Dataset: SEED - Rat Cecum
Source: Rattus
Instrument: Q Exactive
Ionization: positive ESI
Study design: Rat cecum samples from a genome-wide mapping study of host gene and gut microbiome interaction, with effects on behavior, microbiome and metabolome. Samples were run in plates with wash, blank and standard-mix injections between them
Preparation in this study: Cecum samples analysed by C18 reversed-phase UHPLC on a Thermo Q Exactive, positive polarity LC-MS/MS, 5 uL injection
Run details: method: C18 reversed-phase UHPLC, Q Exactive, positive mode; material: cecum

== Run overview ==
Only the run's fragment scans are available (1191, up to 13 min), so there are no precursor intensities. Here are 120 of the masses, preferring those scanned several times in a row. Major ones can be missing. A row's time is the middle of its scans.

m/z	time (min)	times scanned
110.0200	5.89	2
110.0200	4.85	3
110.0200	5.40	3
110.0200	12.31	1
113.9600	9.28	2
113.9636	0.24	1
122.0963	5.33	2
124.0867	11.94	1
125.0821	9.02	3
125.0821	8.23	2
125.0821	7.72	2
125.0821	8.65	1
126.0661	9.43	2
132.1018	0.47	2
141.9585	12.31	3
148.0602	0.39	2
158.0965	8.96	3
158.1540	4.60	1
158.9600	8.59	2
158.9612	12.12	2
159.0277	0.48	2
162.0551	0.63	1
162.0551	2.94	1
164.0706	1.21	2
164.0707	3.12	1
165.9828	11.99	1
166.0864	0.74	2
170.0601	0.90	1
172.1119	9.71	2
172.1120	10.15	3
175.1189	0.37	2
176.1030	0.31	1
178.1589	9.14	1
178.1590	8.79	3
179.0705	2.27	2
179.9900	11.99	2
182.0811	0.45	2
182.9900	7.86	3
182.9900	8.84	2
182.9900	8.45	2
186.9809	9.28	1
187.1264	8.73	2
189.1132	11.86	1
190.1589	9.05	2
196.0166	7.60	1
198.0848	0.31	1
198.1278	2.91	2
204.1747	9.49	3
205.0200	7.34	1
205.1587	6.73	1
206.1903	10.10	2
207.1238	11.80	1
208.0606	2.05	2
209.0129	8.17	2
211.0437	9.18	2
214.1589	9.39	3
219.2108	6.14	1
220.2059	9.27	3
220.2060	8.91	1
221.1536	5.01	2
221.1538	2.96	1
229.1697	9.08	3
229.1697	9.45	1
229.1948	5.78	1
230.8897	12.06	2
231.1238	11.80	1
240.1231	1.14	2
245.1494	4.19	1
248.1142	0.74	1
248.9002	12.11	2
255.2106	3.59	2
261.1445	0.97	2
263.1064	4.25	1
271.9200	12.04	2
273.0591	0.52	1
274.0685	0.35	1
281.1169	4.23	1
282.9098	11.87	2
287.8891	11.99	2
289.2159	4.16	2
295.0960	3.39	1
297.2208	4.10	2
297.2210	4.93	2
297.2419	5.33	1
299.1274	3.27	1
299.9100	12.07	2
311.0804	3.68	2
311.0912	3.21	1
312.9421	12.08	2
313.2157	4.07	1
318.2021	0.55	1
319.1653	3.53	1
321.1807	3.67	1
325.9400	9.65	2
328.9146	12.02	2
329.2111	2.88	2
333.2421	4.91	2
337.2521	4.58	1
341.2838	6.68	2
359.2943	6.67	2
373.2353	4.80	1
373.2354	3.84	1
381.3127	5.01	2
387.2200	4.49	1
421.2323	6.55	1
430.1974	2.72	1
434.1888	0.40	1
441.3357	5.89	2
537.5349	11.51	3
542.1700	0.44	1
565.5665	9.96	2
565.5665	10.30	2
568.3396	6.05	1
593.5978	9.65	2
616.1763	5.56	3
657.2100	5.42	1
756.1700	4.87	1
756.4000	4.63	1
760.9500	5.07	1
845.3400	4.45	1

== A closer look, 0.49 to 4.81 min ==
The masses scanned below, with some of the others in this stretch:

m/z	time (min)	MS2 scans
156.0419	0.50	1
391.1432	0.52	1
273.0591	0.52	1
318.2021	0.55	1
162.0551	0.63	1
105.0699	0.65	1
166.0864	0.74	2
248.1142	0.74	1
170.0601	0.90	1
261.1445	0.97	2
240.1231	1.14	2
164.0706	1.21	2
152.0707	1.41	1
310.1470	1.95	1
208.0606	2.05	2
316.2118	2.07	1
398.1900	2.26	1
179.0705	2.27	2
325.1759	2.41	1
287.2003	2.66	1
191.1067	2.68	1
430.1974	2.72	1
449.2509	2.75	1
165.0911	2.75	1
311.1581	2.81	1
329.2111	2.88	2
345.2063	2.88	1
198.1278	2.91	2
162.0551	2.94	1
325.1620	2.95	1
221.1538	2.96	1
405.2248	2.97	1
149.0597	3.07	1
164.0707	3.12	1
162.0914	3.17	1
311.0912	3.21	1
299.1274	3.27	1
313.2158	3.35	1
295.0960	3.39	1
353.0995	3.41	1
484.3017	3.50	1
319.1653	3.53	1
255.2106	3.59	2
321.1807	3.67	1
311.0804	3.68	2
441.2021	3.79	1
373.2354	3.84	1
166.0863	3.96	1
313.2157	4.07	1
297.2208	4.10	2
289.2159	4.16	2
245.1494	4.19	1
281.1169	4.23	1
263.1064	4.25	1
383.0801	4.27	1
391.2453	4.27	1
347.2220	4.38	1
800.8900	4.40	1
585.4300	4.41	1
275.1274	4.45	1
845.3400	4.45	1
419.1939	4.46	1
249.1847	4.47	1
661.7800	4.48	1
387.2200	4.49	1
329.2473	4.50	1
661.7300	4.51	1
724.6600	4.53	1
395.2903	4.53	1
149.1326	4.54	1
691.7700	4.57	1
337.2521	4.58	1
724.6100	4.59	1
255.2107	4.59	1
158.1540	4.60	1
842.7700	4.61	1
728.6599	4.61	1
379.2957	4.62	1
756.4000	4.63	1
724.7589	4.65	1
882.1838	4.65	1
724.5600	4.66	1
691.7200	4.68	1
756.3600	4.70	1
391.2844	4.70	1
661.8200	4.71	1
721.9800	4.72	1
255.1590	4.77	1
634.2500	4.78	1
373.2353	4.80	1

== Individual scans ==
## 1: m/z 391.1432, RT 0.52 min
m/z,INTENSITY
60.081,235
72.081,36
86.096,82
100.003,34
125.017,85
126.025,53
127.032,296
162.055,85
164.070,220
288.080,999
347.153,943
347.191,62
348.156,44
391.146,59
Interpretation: Neutral losses: CO2 to 347.153. Formula candidates: C18H23N4O4S+, score 0.71. If right, neutral C18H22N4O4S, [M+H]+. Under C18H23N4O4S+: peaks explained: 347.153 C17H23N4O2S+, 288.080 C14H14N3O2S+, 164.070 C9H10NO2+, 162.055 C9H8NO2+, 127.032 C5H7N2S+, 125.017 C5H5N2S+, 86.096 C5H12N+, 60.081 C3H10N+.

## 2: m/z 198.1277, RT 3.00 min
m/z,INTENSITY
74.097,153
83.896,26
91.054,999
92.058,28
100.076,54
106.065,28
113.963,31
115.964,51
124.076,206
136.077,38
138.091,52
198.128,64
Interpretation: Ion formula C14H16N+; adduct and structure open. Confidence 0.98. Likely class: Benzene and substituted derivatives. This scan alone may not settle the call.
Peaks: 198.128 = C14H16N+ (precursor) | 91.054 = C7H7+

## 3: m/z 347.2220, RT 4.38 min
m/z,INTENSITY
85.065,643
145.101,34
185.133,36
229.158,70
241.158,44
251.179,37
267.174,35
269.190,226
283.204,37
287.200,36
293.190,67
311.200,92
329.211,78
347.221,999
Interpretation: Ion formula C21H31O4+; adduct and structure open. Confidence 1.00. Likely class: Steroids and steroid derivatives.
Peaks: 347.221 = C21H31O4+ (precursor) | 329.211 = C21H29O3+ | 311.200 = C21H27O2+ | 293.190 = C21H25O+ | 287.200 = C19H27O2+ | 283.204 = C20H27O+ | 269.190 = C19H25O+ | 267.174 = C19H23O+ | 251.179 = C19H23+ | 241.158 = C17H21O+ | 229.158 = C16H21O+ | 185.133 = C14H17+ | 145.101 = C11H13+ | 85.065 = C5H9O+

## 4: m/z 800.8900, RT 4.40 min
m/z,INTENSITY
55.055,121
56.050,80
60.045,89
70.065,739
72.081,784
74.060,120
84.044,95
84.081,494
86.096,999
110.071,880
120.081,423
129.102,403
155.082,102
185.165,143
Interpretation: Low-mass fragments fit 155.082 C7H11N2O2+, 129.102 C6H13N2O+, 120.081 C8H10N+, 110.071 C5H8N3+, 86.096 C5H12N+, 84.081 C5H10N+, 84.044 C4H6NO+, 74.060 C3H8NO+, 72.081 C4H10N+, 70.065 C4H8N+, 60.045 C2H6NO+, 56.050 C3H6N+, 55.055 C4H7+.

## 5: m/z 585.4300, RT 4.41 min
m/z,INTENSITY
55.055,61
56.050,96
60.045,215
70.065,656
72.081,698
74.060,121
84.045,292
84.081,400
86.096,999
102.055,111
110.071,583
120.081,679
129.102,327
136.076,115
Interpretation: Low-mass fragments fit 136.076 C8H10NO+, 129.102 C6H13N2O+, 120.081 C8H10N+, 110.071 C5H8N3+, 102.055 C4H8NO2+, 86.096 C5H12N+, 84.081 C5H10N+, 84.045 C4H6NO+, 74.060 C3H8NO+, 72.081 C4H10N+, 70.065 C4H8N+, 60.045 C2H6NO+, 56.050 C3H6N+, 55.055 C4H7+.

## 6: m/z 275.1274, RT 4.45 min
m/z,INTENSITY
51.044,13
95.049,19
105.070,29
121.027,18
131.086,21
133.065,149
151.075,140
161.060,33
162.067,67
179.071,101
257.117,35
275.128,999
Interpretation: Ion formula C16H19O4+; adduct and structure open. Confidence 0.99.
Peaks: 275.128 = C16H19O4+ (precursor) | 257.117 = C16H17O3+ | 179.071 = C10H11O3+ | 162.067 = C10H10O2+• | 161.060 = C10H9O2+ | 151.075 = C9H11O2+ | 133.065 = C9H9O+ | 131.086 = C10H11+ | 105.070 = C8H9+ | 95.049 = C6H7O+

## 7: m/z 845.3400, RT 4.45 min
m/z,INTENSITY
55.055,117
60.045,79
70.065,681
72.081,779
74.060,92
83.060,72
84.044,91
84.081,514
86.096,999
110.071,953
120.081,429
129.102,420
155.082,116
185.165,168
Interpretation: Low-mass fragments fit 155.082 C7H11N2O2+, 129.102 C6H13N2O+, 120.081 C8H10N+, 110.071 C5H8N3+, 86.096 C5H12N+, 84.081 C5H10N+, 84.044 C4H6NO+, 83.060 C4H7N2+, 74.060 C3H8NO+, 72.081 C4H10N+, 70.065 C4H8N+, 60.045 C2H6NO+, 55.055 C4H7+.

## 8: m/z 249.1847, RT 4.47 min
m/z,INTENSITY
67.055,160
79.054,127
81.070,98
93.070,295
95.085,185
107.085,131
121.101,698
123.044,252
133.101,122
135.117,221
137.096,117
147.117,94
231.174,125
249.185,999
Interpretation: Ion formula C16H25O2+; adduct and structure open. Confidence 1.00.
Peaks: 249.185 = C16H25O2+ (precursor) | 231.174 = C16H23O+ | 147.117 = C11H15+ | 137.096 = C9H13O+ | 135.117 = C10H15+ | 133.101 = C10H13+ | 123.044 = C7H7O2+ | 121.101 = C9H13+ | 107.085 = C8H11+ | 95.085 = C7H11+ | 93.070 = C7H9+ | 81.070 = C6H9+ | 79.054 = C6H7+ | 67.055 = C5H7+

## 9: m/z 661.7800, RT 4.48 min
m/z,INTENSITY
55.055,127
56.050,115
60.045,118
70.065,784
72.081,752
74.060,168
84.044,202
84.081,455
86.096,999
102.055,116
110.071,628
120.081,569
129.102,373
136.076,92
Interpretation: Low-mass fragments fit 136.076 C8H10NO+, 129.102 C6H13N2O+, 120.081 C8H10N+, 110.071 C5H8N3+, 102.055 C4H8NO2+, 86.096 C5H12N+, 84.081 C5H10N+, 84.044 C4H6NO+, 74.060 C3H8NO+, 72.081 C4H10N+, 70.065 C4H8N+, 60.045 C2H6NO+, 56.050 C3H6N+, 55.055 C4H7+.

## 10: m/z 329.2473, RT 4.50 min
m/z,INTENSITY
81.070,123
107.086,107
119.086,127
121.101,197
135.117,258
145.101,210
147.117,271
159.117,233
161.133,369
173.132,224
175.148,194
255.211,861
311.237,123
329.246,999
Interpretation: Ion formula C22H33O2+; adduct and structure open. Confidence 1.00. Likely class: Steroids and steroid derivatives.
Peaks: 329.246 = C22H33O2+ (precursor) | 311.237 = C22H31O+ | 255.211 = C19H27+ | 175.148 = C13H19+ | 173.132 = C13H17+ | 161.133 = C12H17+ | 159.117 = C12H15+ | 147.117 = C11H15+ | 145.101 = C11H13+ | 135.117 = C10H15+ | 121.101 = C9H13+ | 119.086 = C9H11+ | 107.086 = C8H11+ | 81.070 = C6H9+

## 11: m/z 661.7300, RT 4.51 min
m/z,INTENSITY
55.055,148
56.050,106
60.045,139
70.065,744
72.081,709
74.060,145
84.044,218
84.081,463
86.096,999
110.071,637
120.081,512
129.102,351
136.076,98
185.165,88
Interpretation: Low-mass fragments fit 136.076 C8H10NO+, 129.102 C6H13N2O+, 120.081 C8H10N+, 110.071 C5H8N3+, 86.096 C5H12N+, 84.081 C5H10N+, 84.044 C4H6NO+, 74.060 C3H8NO+, 72.081 C4H10N+, 70.065 C4H8N+, 60.045 C2H6NO+, 56.050 C3H6N+, 55.055 C4H7+.

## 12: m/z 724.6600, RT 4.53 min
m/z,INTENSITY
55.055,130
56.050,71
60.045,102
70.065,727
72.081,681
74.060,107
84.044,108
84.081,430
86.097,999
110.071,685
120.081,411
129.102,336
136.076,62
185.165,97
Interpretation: Low-mass fragments fit 136.076 C8H10NO+, 129.102 C6H13N2O+, 120.081 C8H10N+, 110.071 C5H8N3+, 86.097 C5H12N+, 84.081 C5H10N+, 84.044 C4H6NO+, 74.060 C3H8NO+, 72.081 C4H10N+, 70.065 C4H8N+, 60.045 C2H6NO+, 56.050 C3H6N+, 55.055 C4H7+.

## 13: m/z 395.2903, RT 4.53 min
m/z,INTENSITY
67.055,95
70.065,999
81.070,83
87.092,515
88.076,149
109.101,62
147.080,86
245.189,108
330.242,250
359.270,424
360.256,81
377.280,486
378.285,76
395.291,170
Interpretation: C22H39N2O4+; most likely C22H38N2O4 as [M+H]+. No structure assigned. Confidence 0.84.
Peaks: 395.291 = C22H39N2O4+ (precursor) | 377.280 = C22H37N2O3+ | 359.270 = C22H35N2O2+ | 330.242 = C21H32NO2+ | 147.080 = C10H11O+ | 109.101 = C8H13+ | 88.076 = C4H10NO+ | 87.092 = C4H11N2+ | 81.070 = C6H9+ | 70.065 = C4H8N+ | 67.055 = C5H7+

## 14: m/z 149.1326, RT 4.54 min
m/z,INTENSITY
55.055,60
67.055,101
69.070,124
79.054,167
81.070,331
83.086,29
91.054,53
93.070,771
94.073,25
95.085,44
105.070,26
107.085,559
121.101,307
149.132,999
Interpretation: Ion formula C11H17+; adduct and structure open. Confidence 1.00.
Peaks: 149.132 = C11H17+ (precursor) | 121.101 = C9H13+ | 107.085 = C8H11+ | 95.085 = C7H11+ | 93.070 = C7H9+ | 91.054 = C7H7+ | 81.070 = C6H9+ | 79.054 = C6H7+ | 69.070 = C5H9+ | 67.055 = C5H7+ | 55.055 = C4H7+

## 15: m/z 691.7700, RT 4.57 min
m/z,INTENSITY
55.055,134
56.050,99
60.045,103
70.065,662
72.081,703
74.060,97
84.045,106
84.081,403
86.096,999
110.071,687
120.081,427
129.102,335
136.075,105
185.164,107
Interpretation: Low-mass fragments fit 129.102 C6H13N2O+, 120.081 C8H10N+, 110.071 C5H8N3+, 86.096 C5H12N+, 84.081 C5H10N+, 84.045 C4H6NO+, 74.060 C3H8NO+, 72.081 C4H10N+, 70.065 C4H8N+, 60.045 C2H6NO+, 56.050 C3H6N+, 55.055 C4H7+.

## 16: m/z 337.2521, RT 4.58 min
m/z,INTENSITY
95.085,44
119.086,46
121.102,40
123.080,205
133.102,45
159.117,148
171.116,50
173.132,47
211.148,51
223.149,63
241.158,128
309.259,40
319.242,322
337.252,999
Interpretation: Ion formula C24H33O+; adduct and structure open. Confidence 0.96.
Peaks: 337.252 = C24H33O+ (precursor) | 319.242 = C24H31+ | 241.158 = C17H21O+ | 223.149 = C17H19+ | 211.148 = C16H19+ | 173.132 = C13H17+ | 171.116 = C13H15+ | 159.117 = C12H15+ | 133.102 = C10H13+ | 123.080 = C8H11O+ | 121.102 = C9H13+ | 119.086 = C9H11+ | 95.085 = C7H11+

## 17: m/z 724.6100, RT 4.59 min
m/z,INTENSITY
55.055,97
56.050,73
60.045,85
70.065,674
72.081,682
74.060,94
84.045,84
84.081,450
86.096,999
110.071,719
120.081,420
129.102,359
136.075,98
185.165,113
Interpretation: Low-mass fragments fit 136.075 C8H10NO+, 129.102 C6H13N2O+, 120.081 C8H10N+, 110.071 C5H8N3+, 86.096 C5H12N+, 84.081 C5H10N+, 84.045 C4H6NO+, 74.060 C3H8NO+, 72.081 C4H10N+, 70.065 C4H8N+, 60.045 C2H6NO+, 56.050 C3H6N+, 55.055 C4H7+.

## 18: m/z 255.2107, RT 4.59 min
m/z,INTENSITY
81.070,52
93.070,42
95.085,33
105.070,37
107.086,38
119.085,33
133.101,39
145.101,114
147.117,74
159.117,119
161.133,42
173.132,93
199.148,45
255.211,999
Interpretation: Ion formula C19H27+; adduct and structure open. Confidence 1.00. Likely class: Steroids and steroid derivatives.
Peaks: 255.211 = C19H27+ (precursor) | 199.148 = C15H19+ | 173.132 = C13H17+ | 161.133 = C12H17+ | 159.117 = C12H15+ | 147.117 = C11H15+ | 145.101 = C11H13+ | 133.101 = C10H13+ | 119.085 = C9H11+ | 107.086 = C8H11+ | 105.070 = C8H9+ | 95.085 = C7H11+ | 93.070 = C7H9+ | 81.070 = C6H9+
Candidates for C19H30O2 [M+H-2H2O]+, with the chance of each: CC12C=CCC1C1C(O)CC3CC(O)CCC3(C)C1CC2, p=0.10 | something else, p=0.90

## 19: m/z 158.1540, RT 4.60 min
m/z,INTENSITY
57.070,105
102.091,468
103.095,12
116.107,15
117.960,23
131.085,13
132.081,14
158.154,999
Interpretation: C9H20NO+; most likely C9H19NO as [M+H]+. No structure assigned. Confidence 0.98.
Peaks: 158.154 = C9H20NO+ (precursor) | 102.091 = C5H12NO+ | 57.070 = C4H9+

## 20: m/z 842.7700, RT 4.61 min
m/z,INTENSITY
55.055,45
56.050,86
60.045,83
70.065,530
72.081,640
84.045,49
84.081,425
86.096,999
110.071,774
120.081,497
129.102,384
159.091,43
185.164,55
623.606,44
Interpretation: Low-mass fragments fit 129.102 C6H13N2O+, 120.081 C8H10N+, 110.071 C5H8N3+, 86.096 C5H12N+, 84.081 C5H10N+, 72.081 C4H10N+, 70.065 C4H8N+, 60.045 C2H6NO+, 56.050 C3H6N+.

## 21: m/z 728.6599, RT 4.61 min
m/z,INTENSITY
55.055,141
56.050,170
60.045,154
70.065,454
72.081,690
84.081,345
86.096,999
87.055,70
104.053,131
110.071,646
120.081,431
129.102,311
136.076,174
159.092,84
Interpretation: Low-mass fragments fit 159.092 C10H11N2+, 136.076 C8H10NO+, 129.102 C6H13N2O+, 120.081 C8H10N+, 110.071 C5H8N3+, 87.055 C3H7N2O+, 86.096 C5H12N+, 84.081 C5H10N+, 72.081 C4H10N+, 70.065 C4H8N+.

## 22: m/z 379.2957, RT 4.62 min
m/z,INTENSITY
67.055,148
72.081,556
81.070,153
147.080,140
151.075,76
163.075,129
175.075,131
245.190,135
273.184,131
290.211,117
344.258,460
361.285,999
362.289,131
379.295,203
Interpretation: C22H39N2O3+; most likely C22H38N2O3 as [M+H]+. No structure assigned. Confidence 0.89.
Peaks: 379.295 = C22H39N2O3+ (precursor) | 361.285 = C22H37N2O2+ | 344.258 = C22H34NO2+ | 290.211 = C18H28NO2+ | 245.190 = C17H25O+ | 175.075 = C11H11O2+ | 163.075 = C10H11O2+ | 151.075 = C9H11O2+ | 147.080 = C10H11O+ | 81.070 = C6H9+ | 72.081 = C4H10N+ | 67.055 = C5H7+

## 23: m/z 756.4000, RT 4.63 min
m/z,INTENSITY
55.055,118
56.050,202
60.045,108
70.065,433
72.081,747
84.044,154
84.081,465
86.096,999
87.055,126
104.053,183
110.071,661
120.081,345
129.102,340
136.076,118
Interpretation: Tentative composition C34H62NO17+. The call may need more than this one scan. Confidence 0.57.
Peaks: 55.055 = C4H7+

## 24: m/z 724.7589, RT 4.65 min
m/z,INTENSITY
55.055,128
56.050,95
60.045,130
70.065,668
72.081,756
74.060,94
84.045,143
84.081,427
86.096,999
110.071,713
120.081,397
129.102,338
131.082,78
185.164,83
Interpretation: Low-mass fragments fit 131.082 C5H11N2O2+, 129.102 C6H13N2O+, 120.081 C8H10N+, 110.071 C5H8N3+, 86.096 C5H12N+, 84.081 C5H10N+, 84.045 C4H6NO+, 74.060 C3H8NO+, 72.081 C4H10N+, 70.065 C4H8N+, 60.045 C2H6NO+, 56.050 C3H6N+, 55.055 C4H7+.

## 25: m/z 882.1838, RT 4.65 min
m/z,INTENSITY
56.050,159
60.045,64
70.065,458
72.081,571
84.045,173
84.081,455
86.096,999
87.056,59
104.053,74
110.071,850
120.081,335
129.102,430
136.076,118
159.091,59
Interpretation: Low-mass fragments fit 136.076 C8H10NO+, 129.102 C6H13N2O+, 120.081 C8H10N+, 110.071 C5H8N3+, 87.056 C3H7N2O+, 86.096 C5H12N+, 84.081 C5H10N+, 84.045 C4H6NO+, 72.081 C4H10N+, 70.065 C4H8N+, 60.045 C2H6NO+, 56.050 C3H6N+.

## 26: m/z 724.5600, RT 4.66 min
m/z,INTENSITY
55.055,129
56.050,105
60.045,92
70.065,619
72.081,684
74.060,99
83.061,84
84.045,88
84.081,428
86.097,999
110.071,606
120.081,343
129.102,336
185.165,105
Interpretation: Low-mass fragments fit 129.102 C6H13N2O+, 120.081 C8H10N+, 110.071 C5H8N3+, 86.097 C5H12N+, 84.081 C5H10N+, 84.045 C4H6NO+, 83.061 C4H7N2+, 74.060 C3H8NO+, 72.081 C4H10N+, 70.065 C4H8N+, 60.045 C2H6NO+, 56.050 C3H6N+, 55.055 C4H7+.

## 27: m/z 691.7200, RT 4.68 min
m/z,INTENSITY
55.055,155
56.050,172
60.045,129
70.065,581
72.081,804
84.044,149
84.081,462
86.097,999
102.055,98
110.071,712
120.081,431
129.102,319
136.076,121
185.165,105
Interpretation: Low-mass fragments fit 136.076 C8H10NO+, 129.102 C6H13N2O+, 120.081 C8H10N+, 110.071 C5H8N3+, 102.055 C4H8NO2+, 86.097 C5H12N+, 84.081 C5H10N+, 84.044 C4H6NO+, 72.081 C4H10N+, 70.065 C4H8N+, 60.045 C2H6NO+, 56.050 C3H6N+, 55.055 C4H7+.

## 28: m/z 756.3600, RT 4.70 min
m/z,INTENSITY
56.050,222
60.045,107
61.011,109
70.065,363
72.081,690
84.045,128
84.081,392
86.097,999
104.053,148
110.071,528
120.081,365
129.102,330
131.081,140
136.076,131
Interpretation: Low-mass fragments fit 136.076 C8H10NO+, 131.081 C5H11N2O2+, 129.102 C6H13N2O+, 120.081 C8H10N+, 110.071 C5H8N3+, 86.097 C5H12N+, 84.081 C5H10N+, 84.045 C4H6NO+, 72.081 C4H10N+, 70.065 C4H8N+, 60.045 C2H6NO+, 56.050 C3H6N+.

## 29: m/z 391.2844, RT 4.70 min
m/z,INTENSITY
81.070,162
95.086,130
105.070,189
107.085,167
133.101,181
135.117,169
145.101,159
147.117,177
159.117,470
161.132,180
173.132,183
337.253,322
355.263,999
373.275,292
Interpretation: C24H39O4+; most likely C24H38O4 as [M+H]+. No structure assigned. Confidence 0.81. Likely class: Steroids and steroid derivatives.
Peaks: 373.275 = C24H37O3+ | 355.263 = C24H35O2+ | 337.253 = C24H33O+ | 173.132 = C13H17+ | 161.132 = C12H17+ | 159.117 = C12H15+ | 147.117 = C11H15+ | 145.101 = C11H13+ | 135.117 = C10H15+ | 133.101 = C10H13+ | 107.085 = C8H11+ | 105.070 = C8H9+ | 95.086 = C7H11+ | 81.070 = C6H9+
Candidates for C24H38O4 [M+H]+, with the chance of each: CC(CCC(=O)O)C1CCC2C3CC(=O)C4CC(O)CCC4(C)C3CCC12C, p=0.09 | 3beta,7beta-Dihydroxychol-5-en-24-oic Acid, CC(CCC(=O)O)C1CCC2C3C(O)C=C4CC(O)CCC4(C)C3CCC12C, p=0.05 | something else, p=0.86

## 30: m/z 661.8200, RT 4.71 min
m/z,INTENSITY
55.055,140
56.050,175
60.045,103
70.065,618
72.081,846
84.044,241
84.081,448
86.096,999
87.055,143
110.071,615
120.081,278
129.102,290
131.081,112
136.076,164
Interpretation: Low-mass fragments fit 136.076 C8H10NO+, 131.081 C5H11N2O2+, 129.102 C6H13N2O+, 120.081 C8H10N+, 110.071 C5H8N3+, 87.055 C3H7N2O+, 86.096 C5H12N+, 84.081 C5H10N+, 84.044 C4H6NO+, 72.081 C4H10N+, 70.065 C4H8N+, 60.045 C2H6NO+, 56.050 C3H6N+, 55.055 C4H7+.

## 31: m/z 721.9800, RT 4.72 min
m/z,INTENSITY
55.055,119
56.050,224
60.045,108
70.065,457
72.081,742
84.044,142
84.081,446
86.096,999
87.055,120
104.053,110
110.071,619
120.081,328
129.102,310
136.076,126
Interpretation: Low-mass fragments fit 136.076 C8H10NO+, 129.102 C6H13N2O+, 120.081 C8H10N+, 110.071 C5H8N3+, 87.055 C3H7N2O+, 86.096 C5H12N+, 84.081 C5H10N+, 84.044 C4H6NO+, 72.081 C4H10N+, 70.065 C4H8N+, 60.045 C2H6NO+, 56.050 C3H6N+, 55.055 C4H7+.

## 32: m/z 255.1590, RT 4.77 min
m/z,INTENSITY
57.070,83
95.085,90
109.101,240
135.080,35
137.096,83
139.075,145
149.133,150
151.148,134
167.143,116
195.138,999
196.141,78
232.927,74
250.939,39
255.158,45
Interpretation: Ion formula C14H23O4+; adduct and structure open. Confidence 0.99.
Peaks: 255.158 = C14H23O4+ (precursor) | 195.138 = C12H19O2+ | 167.143 = C11H19O+ | 151.148 = C11H19+ | 149.133 = C11H17+ | 139.075 = C8H11O2+ | 137.096 = C9H13O+ | 109.101 = C8H13+ | 95.085 = C7H11+ | 57.070 = C4H9+

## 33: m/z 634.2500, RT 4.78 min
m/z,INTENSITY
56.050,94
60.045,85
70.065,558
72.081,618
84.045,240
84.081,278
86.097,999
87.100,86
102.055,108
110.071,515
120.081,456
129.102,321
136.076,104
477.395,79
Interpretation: Low-mass fragments fit 136.076 C8H10NO+, 129.102 C6H13N2O+, 120.081 C8H10N+, 110.071 C5H8N3+, 102.055 C4H8NO2+, 86.097 C5H12N+, 84.081 C5H10N+, 84.045 C4H6NO+, 72.081 C4H10N+, 70.065 C4H8N+, 60.045 C2H6NO+, 56.050 C3H6N+.

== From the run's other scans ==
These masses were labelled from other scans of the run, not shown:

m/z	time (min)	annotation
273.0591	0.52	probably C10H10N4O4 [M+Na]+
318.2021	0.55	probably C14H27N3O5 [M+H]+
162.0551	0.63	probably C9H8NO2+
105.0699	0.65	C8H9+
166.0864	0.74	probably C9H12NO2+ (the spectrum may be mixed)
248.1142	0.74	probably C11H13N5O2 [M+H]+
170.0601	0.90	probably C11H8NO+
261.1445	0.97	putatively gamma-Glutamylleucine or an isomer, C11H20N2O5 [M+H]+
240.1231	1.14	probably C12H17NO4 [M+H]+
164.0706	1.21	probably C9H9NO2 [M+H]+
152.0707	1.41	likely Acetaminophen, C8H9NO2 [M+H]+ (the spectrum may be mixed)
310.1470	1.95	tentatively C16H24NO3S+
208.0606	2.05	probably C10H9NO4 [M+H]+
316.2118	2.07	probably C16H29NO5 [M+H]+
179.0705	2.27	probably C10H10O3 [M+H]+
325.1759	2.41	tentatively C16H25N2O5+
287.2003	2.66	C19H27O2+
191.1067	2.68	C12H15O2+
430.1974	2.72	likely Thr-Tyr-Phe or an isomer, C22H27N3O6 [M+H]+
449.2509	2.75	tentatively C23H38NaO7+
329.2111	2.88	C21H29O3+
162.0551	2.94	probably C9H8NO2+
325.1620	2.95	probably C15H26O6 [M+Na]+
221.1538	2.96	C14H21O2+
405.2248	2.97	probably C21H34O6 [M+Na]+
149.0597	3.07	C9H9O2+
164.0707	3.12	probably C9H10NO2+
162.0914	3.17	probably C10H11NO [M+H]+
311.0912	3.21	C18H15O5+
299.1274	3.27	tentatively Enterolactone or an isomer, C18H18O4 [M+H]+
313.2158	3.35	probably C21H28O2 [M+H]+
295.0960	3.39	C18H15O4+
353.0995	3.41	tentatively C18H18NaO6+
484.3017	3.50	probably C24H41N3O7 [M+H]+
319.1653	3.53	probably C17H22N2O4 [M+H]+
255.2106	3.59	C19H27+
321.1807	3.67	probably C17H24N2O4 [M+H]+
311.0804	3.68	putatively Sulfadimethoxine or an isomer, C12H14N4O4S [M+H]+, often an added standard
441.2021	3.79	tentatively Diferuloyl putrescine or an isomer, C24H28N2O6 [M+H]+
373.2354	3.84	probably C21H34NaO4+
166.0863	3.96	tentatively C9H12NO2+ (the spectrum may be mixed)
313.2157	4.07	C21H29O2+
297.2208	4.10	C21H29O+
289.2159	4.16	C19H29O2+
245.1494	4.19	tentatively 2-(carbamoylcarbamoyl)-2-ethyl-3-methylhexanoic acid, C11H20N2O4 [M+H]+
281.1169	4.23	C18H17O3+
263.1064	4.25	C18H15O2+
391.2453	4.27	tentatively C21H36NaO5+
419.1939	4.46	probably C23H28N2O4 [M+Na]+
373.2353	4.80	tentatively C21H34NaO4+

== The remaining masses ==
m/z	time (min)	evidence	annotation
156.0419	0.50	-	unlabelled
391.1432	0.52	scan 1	unlabelled
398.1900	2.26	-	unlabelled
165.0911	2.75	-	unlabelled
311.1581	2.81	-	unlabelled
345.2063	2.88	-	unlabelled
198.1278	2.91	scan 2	probably C14H16N+
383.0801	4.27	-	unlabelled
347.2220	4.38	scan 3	C21H31O4+
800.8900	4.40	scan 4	unlabelled
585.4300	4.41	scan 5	unlabelled
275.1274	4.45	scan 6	C16H19O4+
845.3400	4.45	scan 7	unlabelled
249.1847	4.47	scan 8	C16H25O2+
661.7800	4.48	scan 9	unlabelled
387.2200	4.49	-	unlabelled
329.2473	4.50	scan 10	C22H33O2+
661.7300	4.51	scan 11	unlabelled
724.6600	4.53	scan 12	unlabelled
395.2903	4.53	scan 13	probably C22H38N2O4 [M+H]+
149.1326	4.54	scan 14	C11H17+
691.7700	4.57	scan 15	unlabelled
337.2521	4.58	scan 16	C24H33O+
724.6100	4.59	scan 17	unlabelled
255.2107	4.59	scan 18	C19H27+
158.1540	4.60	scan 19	probably C9H19NO [M+H]+
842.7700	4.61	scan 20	unlabelled
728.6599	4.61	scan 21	unlabelled
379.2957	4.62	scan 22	probably C22H38N2O3 [M+H]+
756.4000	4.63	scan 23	tentatively C34H62NO17+
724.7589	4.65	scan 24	unlabelled
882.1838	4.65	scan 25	unlabelled
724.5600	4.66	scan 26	unlabelled
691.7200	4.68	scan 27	unlabelled
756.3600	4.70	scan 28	unlabelled
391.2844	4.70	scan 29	probably C24H38O4 [M+H]+
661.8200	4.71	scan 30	unlabelled
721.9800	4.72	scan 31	unlabelled
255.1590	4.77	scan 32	C14H23O4+
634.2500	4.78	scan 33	unlabelled